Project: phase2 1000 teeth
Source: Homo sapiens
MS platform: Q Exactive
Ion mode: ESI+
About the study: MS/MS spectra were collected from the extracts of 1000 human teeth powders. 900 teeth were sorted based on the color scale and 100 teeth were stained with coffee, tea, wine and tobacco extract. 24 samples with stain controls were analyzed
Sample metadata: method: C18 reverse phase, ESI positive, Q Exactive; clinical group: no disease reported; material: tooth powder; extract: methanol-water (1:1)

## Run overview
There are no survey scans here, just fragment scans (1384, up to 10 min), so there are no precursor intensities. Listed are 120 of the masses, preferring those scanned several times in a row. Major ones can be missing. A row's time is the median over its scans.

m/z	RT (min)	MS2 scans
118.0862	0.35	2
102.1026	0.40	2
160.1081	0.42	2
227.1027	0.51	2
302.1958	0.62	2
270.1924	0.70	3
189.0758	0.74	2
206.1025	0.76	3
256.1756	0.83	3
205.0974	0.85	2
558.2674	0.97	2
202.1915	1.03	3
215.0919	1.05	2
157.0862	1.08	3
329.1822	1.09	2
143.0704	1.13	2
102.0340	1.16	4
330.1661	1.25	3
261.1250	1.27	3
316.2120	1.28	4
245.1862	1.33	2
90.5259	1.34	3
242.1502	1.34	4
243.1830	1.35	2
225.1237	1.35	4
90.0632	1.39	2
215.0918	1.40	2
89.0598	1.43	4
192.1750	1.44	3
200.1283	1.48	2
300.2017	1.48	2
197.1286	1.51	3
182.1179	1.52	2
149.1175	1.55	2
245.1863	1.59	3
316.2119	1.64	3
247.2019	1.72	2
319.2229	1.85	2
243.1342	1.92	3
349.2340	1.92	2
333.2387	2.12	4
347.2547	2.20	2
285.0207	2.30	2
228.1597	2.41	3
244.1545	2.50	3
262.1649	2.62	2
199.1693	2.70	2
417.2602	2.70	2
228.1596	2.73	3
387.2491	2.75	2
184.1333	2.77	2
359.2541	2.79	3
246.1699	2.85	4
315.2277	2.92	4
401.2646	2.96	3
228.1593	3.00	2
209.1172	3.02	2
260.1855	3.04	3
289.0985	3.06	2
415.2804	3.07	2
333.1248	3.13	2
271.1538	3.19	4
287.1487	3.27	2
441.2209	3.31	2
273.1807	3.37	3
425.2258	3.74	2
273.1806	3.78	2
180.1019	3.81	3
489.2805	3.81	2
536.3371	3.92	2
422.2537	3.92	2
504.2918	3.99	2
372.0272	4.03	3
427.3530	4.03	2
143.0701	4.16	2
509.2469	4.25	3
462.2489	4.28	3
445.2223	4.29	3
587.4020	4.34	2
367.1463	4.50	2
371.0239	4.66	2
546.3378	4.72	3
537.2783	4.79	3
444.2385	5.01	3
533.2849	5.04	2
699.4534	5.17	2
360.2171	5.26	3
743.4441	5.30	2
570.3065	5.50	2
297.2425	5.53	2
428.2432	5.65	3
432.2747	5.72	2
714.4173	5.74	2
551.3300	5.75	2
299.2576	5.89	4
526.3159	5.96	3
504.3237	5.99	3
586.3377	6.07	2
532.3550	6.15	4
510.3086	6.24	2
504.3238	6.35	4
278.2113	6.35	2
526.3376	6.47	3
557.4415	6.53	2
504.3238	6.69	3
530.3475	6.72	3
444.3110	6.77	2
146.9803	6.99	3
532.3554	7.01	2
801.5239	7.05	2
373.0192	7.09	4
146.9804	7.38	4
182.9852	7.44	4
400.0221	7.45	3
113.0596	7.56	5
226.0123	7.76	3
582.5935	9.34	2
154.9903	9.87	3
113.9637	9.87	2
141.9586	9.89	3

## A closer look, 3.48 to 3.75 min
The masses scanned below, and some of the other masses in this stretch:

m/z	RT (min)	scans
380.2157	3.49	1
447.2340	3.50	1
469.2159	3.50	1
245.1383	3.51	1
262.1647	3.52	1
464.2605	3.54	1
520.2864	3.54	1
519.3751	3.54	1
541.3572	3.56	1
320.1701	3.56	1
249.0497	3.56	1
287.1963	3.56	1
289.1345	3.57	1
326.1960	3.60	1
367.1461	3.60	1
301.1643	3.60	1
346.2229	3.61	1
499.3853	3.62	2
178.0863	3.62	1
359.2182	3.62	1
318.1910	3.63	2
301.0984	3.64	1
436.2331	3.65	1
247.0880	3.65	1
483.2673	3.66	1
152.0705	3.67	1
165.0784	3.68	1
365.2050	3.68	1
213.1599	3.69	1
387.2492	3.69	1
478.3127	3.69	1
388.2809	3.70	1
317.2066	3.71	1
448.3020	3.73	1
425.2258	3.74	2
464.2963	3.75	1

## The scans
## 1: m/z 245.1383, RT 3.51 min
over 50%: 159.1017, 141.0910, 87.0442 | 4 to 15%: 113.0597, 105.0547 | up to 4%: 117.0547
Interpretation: Fragment formulas: 159.1017 C8H15O3+, 141.0910 C8H13O2+, 113.0597 C6H9O2+, 87.0442 C4H7O2+. Ion C12H21O5+, likely [M+H]+ of C12H20O5; structure open. Estimated probability 0.80.

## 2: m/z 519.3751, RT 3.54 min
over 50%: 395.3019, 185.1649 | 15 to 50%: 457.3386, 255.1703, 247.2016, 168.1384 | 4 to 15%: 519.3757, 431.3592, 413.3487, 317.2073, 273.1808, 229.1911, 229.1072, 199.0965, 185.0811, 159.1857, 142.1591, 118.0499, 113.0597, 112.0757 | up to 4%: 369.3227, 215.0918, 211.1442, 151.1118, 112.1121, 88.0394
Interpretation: Ion C25H51N4O7+, likely [M+H]+ of C25H50N4O7; structure open. Estimated probability 0.94. Class: Carboxylic acids and derivatives.
Possible structures for C25H50N4O7 [M+H]+ (probability):
- 20% O=C(NCCCCCCCCCNC(=O)OCCO)NCCCCCCCCCNC(=O)OCCO (in silico)
- 80% none of these

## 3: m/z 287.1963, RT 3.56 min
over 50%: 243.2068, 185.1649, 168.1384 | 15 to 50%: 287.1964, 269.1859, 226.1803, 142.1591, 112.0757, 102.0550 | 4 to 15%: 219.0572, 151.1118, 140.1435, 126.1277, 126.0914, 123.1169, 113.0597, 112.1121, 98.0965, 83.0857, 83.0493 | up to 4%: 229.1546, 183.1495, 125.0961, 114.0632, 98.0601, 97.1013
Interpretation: Ion C14H27N2O4+, likely [M+H]+ of C14H26N2O4; structure open. Estimated probability 0.95.

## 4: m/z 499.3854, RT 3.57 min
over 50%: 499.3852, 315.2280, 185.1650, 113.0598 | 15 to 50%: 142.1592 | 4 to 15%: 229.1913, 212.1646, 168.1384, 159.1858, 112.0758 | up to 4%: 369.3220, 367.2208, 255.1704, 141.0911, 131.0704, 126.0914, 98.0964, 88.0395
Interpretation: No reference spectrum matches. Formula candidates: C26H51N4O5+, score 0.15. By mass alone: 159.1858 C9H23N2+, 142.1592 C9H20N+, 112.0758 C6H10NO+.

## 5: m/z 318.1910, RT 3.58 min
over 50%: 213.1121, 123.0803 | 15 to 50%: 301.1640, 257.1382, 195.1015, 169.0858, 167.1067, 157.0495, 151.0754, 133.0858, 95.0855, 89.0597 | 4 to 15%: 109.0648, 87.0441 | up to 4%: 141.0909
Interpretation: Ion C15H28NO6+, likely [M+NH4]+ of C15H24O6; structure open. Estimated probability 0.86.

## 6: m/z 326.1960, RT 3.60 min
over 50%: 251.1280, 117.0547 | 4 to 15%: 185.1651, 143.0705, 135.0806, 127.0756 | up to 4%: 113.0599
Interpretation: Ion formula probably C17H28NO5+. Another ion of the same compound would help confirm this. Estimated probability 0.56.

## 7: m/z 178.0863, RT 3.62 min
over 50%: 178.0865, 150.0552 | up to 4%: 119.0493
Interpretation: Ion C10H12NO2+, likely [M+H]+ of C10H11NO2; structure open. Estimated probability 0.90.
Possible structures for C10H11NO2 [M+H]+ (probability):
- 5% 4-(azetidin-1-yl)benzoic acid, O=C(O)c1ccc(N2CCC2)cc1
- 5% 1,2,3,4-tetrahydroquinoline-6-carboxylic acid, O=C(O)c1ccc2c(c1)CCCN2
- 90% none of these

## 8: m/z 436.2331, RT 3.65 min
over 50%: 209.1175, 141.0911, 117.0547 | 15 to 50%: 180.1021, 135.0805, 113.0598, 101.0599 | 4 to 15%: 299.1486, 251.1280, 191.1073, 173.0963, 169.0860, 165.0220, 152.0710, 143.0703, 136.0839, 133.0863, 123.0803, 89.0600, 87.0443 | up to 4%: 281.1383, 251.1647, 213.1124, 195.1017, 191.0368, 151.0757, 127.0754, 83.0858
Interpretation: Ion formula C23H34NO7+; adduct and structure open. Estimated probability 0.99.

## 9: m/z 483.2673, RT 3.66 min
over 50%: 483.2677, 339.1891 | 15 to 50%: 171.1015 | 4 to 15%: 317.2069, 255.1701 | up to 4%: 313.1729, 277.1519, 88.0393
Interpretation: Peaks explained: 339.1891 C15H28N2NaO5+, 255.1701 C13H23N2O3+, 171.1015 C9H15O3+. Ion C22H40N2NaO8+, likely [M+Na]+ of C22H40N2O8; structure open. Estimated probability 0.90. Class: Carboxylic acids and derivatives.

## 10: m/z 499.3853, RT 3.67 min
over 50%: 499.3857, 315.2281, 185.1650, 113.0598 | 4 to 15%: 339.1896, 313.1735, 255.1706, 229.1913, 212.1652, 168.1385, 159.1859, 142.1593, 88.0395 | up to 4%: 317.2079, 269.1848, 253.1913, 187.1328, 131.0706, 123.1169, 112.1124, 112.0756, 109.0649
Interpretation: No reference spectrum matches. Formula candidates: C26H51N4O5+, score 0.16. By mass alone: 168.1385 C10H18NO+, 159.1859 C9H23N2+, 142.1593 C9H20N+, 113.0598 C6H9O2+, 88.0395 C3H6NO2+.

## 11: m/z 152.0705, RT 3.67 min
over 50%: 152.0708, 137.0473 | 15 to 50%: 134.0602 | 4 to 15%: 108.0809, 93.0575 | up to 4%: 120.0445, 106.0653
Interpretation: Fragments: 134.0602 C8H8NO+, 108.0809 C7H10N+. Ion formula C8H10NO2+; adduct and structure open. Estimated probability 1.00. Class: Benzene and substituted derivatives. Possibly formed in the source.

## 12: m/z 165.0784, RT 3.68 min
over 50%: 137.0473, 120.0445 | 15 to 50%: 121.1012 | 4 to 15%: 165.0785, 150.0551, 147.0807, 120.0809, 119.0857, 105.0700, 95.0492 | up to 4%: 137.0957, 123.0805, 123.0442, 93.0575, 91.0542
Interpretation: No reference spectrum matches. No formula scored well. Mass differences fit C2H4 to 137.0473. By mass alone: 120.0809 C8H10N+, 105.0700 C8H9+, 95.0492 C6H7O+.

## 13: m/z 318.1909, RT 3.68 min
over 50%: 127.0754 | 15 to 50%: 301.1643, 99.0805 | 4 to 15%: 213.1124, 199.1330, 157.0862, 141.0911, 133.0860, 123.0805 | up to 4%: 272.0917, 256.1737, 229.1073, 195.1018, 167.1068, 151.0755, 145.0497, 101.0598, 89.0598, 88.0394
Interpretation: Ion C15H28NO6+, likely [M+NH4]+ of C15H24O6; structure open. Estimated probability 0.78.

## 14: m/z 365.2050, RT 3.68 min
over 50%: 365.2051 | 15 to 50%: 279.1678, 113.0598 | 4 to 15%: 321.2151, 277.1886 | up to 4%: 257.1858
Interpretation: Ion formula probably C17H30N2NaO5+. Another ion of the same compound would help confirm this. Estimated probability 0.56.

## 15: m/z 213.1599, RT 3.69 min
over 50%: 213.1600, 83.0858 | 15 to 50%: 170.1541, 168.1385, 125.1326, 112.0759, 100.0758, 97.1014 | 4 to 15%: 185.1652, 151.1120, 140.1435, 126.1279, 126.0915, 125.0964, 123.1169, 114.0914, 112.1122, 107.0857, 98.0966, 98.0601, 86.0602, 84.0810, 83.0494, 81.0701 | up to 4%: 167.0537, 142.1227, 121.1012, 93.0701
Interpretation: Peaks explained: 168.1385 C10H18NO+, 125.1326 C9H17+, 100.0758 C5H10NO+, 83.0858 C6H11+. Ion C11H21N2O2+, likely [M+H]+ of C11H20N2O2; structure open. Estimated probability 0.94.

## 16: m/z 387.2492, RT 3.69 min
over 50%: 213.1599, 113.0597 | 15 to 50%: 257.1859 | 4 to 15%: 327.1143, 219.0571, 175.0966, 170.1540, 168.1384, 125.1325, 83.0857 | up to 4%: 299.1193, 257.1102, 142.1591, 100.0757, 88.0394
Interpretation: Ion formula probably C19H35N2O6+. Estimated probability 0.73.

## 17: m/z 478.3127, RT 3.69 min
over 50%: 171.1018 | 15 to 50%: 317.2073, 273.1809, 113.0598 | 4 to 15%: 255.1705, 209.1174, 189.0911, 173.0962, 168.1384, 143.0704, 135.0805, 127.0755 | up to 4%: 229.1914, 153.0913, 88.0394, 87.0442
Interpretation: Appears at about the same time as scan 9, and together they fit one molecule, C22H40N2O8, as [M+Na]+ there and [M+NH4]+ here. That would make the ion C22H44N3O8+.

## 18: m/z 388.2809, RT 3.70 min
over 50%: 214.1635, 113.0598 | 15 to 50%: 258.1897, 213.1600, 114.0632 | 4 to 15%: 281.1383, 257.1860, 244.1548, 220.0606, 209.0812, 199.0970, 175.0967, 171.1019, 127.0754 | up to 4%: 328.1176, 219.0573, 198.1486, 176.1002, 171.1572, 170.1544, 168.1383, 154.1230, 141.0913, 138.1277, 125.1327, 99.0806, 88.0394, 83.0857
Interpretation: Fragment formulas: 257.1860 C13H25N2O3+, 244.1548 C12H22NO4+, 213.1600 C11H21N2O2+, 171.1019 C9H15O3+, 127.0754 C7H11O2+, 113.0598 C6H9O2+. Ion formula probably C19H38N3O5+. Estimated probability 0.58.

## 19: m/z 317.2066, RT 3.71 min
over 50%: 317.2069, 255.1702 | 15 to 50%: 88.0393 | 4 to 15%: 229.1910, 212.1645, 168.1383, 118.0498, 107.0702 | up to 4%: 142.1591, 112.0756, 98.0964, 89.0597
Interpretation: Ion formula probably C15H29N2O5+. This scan alone may not settle the call. Estimated probability 0.74.

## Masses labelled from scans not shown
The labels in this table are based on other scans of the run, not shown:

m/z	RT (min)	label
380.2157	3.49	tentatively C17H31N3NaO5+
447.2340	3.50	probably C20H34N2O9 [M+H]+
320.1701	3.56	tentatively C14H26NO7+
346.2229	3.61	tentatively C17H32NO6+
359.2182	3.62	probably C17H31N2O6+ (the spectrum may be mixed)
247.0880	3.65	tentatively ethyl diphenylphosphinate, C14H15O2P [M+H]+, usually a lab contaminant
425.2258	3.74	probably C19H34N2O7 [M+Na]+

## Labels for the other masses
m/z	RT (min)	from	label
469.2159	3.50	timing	probably [M+Na]+ of the molecule that gives 447.2340 (C20H34N2O9)
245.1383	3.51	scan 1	probably C12H20O5 [M+H]+
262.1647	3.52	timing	probably [M+NH4]+ of the molecule that gives 245.1383 (C12H20O5)
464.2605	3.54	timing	probably [M+NH4]+ of the molecule that gives 447.2340 (C20H34N2O9)
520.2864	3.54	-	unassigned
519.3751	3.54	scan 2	probably C25H50N4O7 [M+H]+
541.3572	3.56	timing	probably [M+Na]+ of the molecule that gives 519.3751 (C25H50N4O7)
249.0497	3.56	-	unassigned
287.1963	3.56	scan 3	probably C14H26N2O4 [M+H]+
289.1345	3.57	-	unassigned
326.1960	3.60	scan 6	tentatively C17H28NO5+
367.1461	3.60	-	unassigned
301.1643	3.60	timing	probably [M+H]+ of the molecule that gives 318.1910 (C15H24O6)
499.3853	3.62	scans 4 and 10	unassigned
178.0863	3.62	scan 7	probably C10H11NO2 [M+H]+
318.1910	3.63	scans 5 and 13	probably C15H24O6 [M+NH4]+
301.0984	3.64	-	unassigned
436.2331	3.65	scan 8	C23H34NO7+
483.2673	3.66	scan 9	probably C22H40N2O8 [M+Na]+
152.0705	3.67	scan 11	C8H10NO2+
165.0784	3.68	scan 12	unassigned
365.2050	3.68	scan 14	tentatively C17H30N2NaO5+
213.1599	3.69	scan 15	probably C11H20N2O2 [M+H]+
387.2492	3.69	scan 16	tentatively C19H35N2O6+
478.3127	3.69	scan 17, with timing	probably [M+NH4]+ of the molecule that gives 483.2673 (C22H40N2O8)
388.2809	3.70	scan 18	tentatively C19H38N3O5+
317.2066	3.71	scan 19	tentatively C15H29N2O5+
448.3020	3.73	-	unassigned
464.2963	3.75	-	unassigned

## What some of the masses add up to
- At 3.50 min, 3 masses probably come from one molecule, C20H34N2O9: 447.2340 [M+H]+, 469.2159 [M+Na]+ and 464.2605 [M+NH4]+.
- At 3.51 min, 2 masses probably come from one molecule, C12H20O5: 245.1383 [M+H]+ and 262.1647 [M+NH4]+.
- At 3.54 min, 2 masses probably come from one molecule, C25H50N4O7: 519.3751 [M+H]+ and 541.3572 [M+Na]+.
- At 3.63 min, 2 masses probably come from one molecule, C15H24O6: 318.1910 [M+NH4]+ and 301.1643 [M+H]+.
- At 3.66 min, 2 masses probably come from one molecule, C22H40N2O8: 483.2673 [M+Na]+ and 478.3127 [M+NH4]+.